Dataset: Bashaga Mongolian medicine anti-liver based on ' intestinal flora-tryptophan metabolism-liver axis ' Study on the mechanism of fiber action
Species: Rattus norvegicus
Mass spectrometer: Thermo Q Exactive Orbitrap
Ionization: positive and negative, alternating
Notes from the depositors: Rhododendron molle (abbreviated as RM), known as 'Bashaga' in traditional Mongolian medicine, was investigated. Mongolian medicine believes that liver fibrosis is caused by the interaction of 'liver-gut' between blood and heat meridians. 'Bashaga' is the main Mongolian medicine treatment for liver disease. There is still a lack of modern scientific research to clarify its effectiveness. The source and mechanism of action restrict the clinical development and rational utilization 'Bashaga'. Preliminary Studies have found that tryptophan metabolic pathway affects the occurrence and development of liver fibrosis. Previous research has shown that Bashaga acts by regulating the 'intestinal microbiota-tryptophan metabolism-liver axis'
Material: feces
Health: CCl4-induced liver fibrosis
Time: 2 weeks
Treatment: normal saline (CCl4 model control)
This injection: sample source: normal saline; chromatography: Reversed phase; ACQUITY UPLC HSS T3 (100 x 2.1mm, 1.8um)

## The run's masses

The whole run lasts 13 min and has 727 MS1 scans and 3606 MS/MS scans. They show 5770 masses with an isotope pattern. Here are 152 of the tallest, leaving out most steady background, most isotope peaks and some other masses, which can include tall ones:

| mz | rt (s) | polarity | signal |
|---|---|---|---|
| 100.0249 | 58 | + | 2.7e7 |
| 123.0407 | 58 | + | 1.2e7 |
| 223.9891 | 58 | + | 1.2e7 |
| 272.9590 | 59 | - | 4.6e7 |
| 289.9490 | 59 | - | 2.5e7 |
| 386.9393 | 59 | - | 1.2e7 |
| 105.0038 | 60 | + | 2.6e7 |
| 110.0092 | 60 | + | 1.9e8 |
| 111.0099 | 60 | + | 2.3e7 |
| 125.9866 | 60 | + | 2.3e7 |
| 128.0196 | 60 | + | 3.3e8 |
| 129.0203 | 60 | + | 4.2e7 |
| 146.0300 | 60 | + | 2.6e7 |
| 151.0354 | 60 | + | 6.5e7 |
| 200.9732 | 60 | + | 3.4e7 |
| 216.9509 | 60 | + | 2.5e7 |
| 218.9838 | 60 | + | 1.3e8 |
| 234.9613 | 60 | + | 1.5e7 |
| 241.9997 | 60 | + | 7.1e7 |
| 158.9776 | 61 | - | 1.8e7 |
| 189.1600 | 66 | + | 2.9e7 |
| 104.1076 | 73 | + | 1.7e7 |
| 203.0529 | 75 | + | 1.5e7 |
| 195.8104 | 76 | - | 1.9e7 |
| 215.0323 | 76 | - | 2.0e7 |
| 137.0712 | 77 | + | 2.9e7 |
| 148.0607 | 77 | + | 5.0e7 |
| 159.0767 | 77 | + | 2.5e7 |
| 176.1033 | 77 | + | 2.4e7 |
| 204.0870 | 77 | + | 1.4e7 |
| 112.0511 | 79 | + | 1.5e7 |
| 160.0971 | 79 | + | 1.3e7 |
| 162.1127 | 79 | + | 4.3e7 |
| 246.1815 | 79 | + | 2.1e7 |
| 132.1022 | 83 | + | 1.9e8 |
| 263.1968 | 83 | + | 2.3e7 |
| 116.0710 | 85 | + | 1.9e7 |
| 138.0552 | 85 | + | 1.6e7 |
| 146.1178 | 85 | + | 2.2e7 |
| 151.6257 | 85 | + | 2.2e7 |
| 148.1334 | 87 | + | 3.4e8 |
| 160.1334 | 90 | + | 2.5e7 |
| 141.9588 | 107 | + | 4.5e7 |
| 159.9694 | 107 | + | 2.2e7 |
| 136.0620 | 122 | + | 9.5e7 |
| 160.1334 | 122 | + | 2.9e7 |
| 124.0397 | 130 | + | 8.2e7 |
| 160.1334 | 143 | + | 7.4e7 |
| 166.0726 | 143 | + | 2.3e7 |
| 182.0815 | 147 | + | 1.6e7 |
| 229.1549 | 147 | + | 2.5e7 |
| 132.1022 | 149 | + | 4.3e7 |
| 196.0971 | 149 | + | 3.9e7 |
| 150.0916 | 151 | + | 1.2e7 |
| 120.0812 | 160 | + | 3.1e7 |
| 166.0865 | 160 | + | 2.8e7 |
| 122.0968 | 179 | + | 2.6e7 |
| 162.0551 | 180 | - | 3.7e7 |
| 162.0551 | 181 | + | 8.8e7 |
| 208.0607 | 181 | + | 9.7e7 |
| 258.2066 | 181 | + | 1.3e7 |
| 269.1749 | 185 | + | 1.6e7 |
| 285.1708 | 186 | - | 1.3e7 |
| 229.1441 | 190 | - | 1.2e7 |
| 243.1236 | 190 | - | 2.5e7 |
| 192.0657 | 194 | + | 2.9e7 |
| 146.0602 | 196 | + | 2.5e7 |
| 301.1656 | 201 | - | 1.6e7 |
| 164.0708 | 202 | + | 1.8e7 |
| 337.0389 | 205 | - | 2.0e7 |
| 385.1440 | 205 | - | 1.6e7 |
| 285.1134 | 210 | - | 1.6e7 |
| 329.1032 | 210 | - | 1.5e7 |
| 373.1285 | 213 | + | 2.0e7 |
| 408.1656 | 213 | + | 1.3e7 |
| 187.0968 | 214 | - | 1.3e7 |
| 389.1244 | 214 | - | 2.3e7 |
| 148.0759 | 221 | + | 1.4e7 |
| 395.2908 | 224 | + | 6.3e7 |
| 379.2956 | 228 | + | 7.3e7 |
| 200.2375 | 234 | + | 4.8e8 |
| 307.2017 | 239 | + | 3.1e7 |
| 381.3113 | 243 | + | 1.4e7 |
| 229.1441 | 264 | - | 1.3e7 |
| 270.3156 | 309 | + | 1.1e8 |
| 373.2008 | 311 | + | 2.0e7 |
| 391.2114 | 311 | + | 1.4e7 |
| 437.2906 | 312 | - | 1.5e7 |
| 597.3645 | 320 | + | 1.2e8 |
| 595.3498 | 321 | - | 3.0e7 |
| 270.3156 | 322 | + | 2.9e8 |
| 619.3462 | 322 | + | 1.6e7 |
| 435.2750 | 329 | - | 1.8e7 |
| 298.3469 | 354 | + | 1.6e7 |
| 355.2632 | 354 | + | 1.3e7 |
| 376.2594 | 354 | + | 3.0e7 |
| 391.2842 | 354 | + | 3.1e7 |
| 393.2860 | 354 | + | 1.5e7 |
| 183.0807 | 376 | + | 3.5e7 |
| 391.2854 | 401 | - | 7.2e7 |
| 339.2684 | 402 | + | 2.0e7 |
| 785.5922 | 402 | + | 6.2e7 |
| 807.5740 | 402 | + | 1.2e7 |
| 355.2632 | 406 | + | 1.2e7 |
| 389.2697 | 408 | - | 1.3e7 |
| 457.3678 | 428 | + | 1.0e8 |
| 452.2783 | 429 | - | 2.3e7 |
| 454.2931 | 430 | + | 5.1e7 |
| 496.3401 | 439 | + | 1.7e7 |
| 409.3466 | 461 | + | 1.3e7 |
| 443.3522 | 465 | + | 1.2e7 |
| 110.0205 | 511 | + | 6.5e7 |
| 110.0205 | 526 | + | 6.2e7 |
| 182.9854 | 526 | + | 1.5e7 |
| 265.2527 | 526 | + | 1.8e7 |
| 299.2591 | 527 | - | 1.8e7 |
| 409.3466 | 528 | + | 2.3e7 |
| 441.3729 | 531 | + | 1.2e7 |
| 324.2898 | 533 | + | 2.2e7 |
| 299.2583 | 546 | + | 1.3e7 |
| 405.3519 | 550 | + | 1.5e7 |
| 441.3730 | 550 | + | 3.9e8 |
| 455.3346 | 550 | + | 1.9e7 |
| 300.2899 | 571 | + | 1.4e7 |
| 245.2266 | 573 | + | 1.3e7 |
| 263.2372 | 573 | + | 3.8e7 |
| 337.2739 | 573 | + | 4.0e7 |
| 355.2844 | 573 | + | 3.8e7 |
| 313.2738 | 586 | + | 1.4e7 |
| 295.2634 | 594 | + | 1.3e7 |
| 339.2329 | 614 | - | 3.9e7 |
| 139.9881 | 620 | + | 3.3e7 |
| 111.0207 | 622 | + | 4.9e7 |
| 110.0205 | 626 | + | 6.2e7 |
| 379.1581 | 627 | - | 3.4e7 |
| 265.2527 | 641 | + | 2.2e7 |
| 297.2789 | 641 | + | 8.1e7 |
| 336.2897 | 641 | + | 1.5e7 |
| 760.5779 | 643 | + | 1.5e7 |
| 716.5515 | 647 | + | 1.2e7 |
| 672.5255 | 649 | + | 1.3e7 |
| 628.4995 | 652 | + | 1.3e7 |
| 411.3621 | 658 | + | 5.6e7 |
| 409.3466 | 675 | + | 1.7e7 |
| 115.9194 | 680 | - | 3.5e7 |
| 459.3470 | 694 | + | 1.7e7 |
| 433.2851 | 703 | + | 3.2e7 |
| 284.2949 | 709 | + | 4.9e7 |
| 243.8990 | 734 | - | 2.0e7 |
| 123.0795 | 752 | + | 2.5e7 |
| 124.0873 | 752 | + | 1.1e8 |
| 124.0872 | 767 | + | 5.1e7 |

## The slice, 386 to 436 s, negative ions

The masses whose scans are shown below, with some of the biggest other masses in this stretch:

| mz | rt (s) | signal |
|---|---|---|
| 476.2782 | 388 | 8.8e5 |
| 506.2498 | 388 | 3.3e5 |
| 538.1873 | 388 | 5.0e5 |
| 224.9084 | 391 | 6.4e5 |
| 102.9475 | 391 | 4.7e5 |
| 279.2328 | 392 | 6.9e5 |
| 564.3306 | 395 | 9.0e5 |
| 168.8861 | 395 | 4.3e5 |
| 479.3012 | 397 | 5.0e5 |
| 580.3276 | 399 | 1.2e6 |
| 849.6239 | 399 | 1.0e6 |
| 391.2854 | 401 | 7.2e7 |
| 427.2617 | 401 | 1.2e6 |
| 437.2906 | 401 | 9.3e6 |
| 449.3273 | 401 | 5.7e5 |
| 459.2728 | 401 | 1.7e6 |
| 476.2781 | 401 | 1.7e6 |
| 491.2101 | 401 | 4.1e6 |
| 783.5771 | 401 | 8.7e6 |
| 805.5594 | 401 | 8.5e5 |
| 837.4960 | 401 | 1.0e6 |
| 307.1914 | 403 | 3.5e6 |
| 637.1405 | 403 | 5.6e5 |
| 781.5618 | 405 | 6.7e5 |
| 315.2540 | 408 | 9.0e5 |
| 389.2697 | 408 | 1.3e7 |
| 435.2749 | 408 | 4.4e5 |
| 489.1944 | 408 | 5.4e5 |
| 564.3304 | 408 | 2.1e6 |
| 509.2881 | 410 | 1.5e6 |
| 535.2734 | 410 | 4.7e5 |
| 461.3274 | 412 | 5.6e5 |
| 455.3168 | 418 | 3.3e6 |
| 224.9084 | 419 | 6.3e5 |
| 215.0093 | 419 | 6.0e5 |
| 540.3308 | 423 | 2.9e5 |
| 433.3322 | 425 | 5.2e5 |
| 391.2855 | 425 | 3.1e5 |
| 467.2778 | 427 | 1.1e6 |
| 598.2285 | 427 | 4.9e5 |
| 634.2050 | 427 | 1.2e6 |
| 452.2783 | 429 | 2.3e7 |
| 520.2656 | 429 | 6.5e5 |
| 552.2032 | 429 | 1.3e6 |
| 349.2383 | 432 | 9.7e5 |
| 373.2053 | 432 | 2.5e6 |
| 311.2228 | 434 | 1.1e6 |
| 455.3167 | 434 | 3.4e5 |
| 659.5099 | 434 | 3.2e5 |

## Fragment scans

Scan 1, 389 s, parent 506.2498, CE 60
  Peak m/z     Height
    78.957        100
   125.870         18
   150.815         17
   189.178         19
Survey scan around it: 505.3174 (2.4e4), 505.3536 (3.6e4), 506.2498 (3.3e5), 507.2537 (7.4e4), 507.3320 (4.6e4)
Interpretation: Tentative composition C21H42NNaO9P-. This ion alone may not settle the call. Much of the strong signal is not assigned to this ion.

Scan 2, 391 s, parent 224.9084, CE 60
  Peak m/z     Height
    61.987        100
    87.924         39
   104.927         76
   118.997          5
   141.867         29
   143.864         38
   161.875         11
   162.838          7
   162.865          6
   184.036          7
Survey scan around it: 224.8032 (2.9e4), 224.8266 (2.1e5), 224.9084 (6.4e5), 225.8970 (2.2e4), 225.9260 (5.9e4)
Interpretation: Reads as inorganic or metal-containing ion.

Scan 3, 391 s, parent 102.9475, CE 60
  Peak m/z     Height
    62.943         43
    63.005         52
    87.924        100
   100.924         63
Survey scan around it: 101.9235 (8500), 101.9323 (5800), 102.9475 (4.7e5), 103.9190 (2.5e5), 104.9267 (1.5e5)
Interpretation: Reads as inorganic or metal-containing ion.

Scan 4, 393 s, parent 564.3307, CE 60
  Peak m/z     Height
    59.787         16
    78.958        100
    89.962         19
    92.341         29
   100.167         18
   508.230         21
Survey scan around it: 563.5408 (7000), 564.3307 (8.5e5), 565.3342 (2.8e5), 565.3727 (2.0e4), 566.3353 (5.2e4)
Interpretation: Tentative composition C27H51NO9P-. Much of the strong signal is not assigned to this ion.

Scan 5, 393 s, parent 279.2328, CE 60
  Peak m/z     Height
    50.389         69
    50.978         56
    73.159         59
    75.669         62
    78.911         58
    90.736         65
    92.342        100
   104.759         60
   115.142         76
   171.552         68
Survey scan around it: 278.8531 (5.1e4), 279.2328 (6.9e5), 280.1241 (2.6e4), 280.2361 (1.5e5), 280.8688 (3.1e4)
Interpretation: Tentative composition C18H31O2-. Much of the strong signal is not assigned to this ion.

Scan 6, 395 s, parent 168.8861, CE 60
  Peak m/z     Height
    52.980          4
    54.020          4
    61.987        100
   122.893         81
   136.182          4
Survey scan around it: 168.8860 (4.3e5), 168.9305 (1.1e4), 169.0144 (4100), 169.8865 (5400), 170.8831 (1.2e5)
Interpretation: Reads as inorganic or metal-containing ion.

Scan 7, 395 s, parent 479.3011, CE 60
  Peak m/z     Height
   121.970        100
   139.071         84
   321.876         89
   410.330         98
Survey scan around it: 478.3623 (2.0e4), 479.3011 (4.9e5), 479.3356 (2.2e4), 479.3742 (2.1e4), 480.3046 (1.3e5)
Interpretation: Tentative composition C27H43O7-. A better scan would help confirm this. Much of the strong signal is not assigned to this ion.

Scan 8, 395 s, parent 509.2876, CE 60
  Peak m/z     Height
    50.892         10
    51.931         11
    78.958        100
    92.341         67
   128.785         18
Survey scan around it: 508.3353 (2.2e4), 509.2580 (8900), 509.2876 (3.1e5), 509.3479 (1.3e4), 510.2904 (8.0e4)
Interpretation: Tentative composition C24H46O9P-. This ion alone may not settle the call.

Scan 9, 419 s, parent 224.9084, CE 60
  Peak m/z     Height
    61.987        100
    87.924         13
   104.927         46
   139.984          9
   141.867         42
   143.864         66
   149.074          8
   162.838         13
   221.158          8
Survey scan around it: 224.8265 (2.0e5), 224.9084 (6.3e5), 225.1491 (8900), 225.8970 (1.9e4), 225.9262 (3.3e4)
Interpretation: Reads as inorganic or metal-containing ion.

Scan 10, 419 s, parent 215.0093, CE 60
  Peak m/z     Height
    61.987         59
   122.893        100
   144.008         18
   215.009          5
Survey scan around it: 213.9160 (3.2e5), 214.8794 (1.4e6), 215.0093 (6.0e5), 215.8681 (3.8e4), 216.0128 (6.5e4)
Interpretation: Reads as inorganic or metal-containing ion. The spectrum may be mixed.

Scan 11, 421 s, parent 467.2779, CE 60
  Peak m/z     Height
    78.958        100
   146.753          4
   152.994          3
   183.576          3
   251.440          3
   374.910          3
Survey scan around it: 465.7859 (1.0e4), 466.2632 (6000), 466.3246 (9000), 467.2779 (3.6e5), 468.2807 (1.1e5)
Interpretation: Tentative composition C22H44O8P-. A better scan would help confirm this.

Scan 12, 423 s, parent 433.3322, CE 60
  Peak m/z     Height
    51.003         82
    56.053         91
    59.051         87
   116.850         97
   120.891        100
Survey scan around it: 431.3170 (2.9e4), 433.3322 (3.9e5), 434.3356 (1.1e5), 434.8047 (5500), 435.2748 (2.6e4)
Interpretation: Tentative composition C27H45O4-. Much of the strong signal is not assigned to this ion.

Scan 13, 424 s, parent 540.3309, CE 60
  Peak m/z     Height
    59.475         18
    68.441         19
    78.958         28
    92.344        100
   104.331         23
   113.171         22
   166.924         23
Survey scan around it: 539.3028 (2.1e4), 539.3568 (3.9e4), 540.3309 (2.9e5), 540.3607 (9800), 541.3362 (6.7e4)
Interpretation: Tentative composition C25H51NO9P-. A better scan would help confirm this. Much of the strong signal is not assigned to this ion.

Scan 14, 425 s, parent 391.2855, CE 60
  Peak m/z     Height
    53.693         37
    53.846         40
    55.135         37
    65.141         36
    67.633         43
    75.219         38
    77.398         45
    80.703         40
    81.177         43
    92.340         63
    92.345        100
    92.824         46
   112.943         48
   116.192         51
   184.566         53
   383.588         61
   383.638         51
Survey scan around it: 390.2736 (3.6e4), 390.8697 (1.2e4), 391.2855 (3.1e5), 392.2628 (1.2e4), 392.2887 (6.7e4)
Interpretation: Tentative composition C24H39O4-. A better scan would help confirm this. Much of the strong signal is not assigned to this ion.

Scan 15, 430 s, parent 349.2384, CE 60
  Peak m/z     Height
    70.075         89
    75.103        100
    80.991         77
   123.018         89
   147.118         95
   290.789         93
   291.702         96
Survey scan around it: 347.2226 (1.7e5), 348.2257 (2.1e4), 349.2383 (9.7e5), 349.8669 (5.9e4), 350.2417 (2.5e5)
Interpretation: Tentative composition C21H33O4-. Much of the strong signal is not assigned to this ion.

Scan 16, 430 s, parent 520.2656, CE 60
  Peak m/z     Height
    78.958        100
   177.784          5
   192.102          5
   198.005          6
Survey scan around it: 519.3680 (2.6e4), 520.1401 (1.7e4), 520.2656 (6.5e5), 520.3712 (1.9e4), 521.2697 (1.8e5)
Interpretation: Tentative composition C22H44NNaO9P-. This ion alone may not settle the call.

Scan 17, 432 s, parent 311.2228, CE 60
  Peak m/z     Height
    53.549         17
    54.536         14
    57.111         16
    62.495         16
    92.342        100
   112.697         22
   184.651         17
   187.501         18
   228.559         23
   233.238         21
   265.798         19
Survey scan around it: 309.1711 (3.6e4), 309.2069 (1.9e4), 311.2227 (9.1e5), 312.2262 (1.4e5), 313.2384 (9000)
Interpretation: Tentative composition C18H31O4-. A better scan would help confirm this. Much of the strong signal is not assigned to this ion.

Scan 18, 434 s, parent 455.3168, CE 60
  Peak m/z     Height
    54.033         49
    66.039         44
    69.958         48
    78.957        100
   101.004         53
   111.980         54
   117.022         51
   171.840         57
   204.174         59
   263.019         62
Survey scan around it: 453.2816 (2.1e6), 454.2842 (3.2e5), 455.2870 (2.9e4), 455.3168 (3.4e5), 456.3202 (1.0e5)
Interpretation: Tentative composition C29H43O4-. A better scan would help confirm this. Much of the strong signal is not assigned to this ion.

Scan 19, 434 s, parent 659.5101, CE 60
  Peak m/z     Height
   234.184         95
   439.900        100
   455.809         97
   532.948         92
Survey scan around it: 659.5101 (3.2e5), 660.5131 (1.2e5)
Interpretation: Reads as inorganic or metal-containing ion.

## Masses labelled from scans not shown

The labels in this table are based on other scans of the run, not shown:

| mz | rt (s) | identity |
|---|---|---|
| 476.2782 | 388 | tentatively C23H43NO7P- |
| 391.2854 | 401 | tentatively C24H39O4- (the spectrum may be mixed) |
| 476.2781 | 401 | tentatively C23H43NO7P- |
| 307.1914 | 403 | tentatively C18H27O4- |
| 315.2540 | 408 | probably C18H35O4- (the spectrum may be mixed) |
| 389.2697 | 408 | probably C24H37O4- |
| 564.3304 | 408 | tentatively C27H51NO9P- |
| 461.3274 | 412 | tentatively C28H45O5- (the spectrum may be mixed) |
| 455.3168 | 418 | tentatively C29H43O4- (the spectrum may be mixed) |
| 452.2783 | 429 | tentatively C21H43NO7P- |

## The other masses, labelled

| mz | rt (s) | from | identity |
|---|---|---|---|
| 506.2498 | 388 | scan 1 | tentatively C21H42NNaO9P- (the spectrum may be mixed) |
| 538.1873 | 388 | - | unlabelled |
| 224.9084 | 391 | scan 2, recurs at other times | probably an inorganic or metal-containing ion (perhaps background, or a peak's tail) |
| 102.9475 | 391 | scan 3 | probably an inorganic or metal-containing ion |
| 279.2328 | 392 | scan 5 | tentatively C18H31O2- (the spectrum may be mixed) |
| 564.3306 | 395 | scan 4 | tentatively C27H51NO9P- (the spectrum may be mixed) |
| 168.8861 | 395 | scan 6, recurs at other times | probably an inorganic or metal-containing ion (perhaps background, or a peak's tail) |
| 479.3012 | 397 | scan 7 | tentatively C27H43O7- (the spectrum may be mixed) |
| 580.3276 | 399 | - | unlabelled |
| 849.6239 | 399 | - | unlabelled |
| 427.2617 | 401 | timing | probably [M+Cl]- of the molecule that gives 391.2854 (tentatively C24H40O4) |
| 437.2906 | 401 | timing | probably [M+HCOO]- of the molecule that gives 391.2854 (tentatively C24H40O4) |
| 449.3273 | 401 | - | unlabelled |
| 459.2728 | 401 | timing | probably [M-H+HCOONa]- of the molecule that gives 391.2854 (tentatively C24H40O4) |
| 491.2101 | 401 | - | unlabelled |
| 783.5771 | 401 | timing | probably [2M-H]- of the molecule that gives 391.2854 (tentatively C24H40O4) |
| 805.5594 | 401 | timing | probably [2M+Na-2H]- of the molecule that gives 391.2854 (tentatively C24H40O4) |
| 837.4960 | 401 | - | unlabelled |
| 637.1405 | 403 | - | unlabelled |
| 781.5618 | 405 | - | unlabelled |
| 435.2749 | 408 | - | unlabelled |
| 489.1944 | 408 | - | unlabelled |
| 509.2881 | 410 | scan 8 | tentatively C24H46O9P- |
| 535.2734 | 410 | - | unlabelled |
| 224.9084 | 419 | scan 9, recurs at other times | probably an inorganic or metal-containing ion (perhaps background, or a peak's tail) |
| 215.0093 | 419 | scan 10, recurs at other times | probably an inorganic or metal-containing ion (perhaps background, or a peak's tail) |
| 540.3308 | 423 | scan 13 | tentatively C25H51NO9P- (the spectrum may be mixed) |
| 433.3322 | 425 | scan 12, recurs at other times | tentatively C27H45O4- (the spectrum may be mixed) (perhaps background, or a peak's tail) |
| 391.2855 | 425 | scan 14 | tentatively C24H39O4- (the spectrum may be mixed) |
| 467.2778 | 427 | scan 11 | tentatively C22H44O8P- |
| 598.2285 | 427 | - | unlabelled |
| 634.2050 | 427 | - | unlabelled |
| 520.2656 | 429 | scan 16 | tentatively C22H44NNaO9P- |
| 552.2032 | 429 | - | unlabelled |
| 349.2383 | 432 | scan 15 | tentatively C21H33O4- (the spectrum may be mixed) |
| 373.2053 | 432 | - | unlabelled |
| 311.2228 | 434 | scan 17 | tentatively C18H31O4- (the spectrum may be mixed) |
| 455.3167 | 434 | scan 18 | tentatively C29H43O4- (the spectrum may be mixed) |
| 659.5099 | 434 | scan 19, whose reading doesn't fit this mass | unlabelled |

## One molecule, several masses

- At 401 s, 6 masses probably come from one molecule, C24H40O4: 391.2854 [M-H]-, 437.2906 [M+HCOO]-, 427.2617 [M+Cl]-, 459.2728 [M-H+HCOONa]-, 783.5771 [2M-H]- and 805.5594 [2M+Na-2H]-.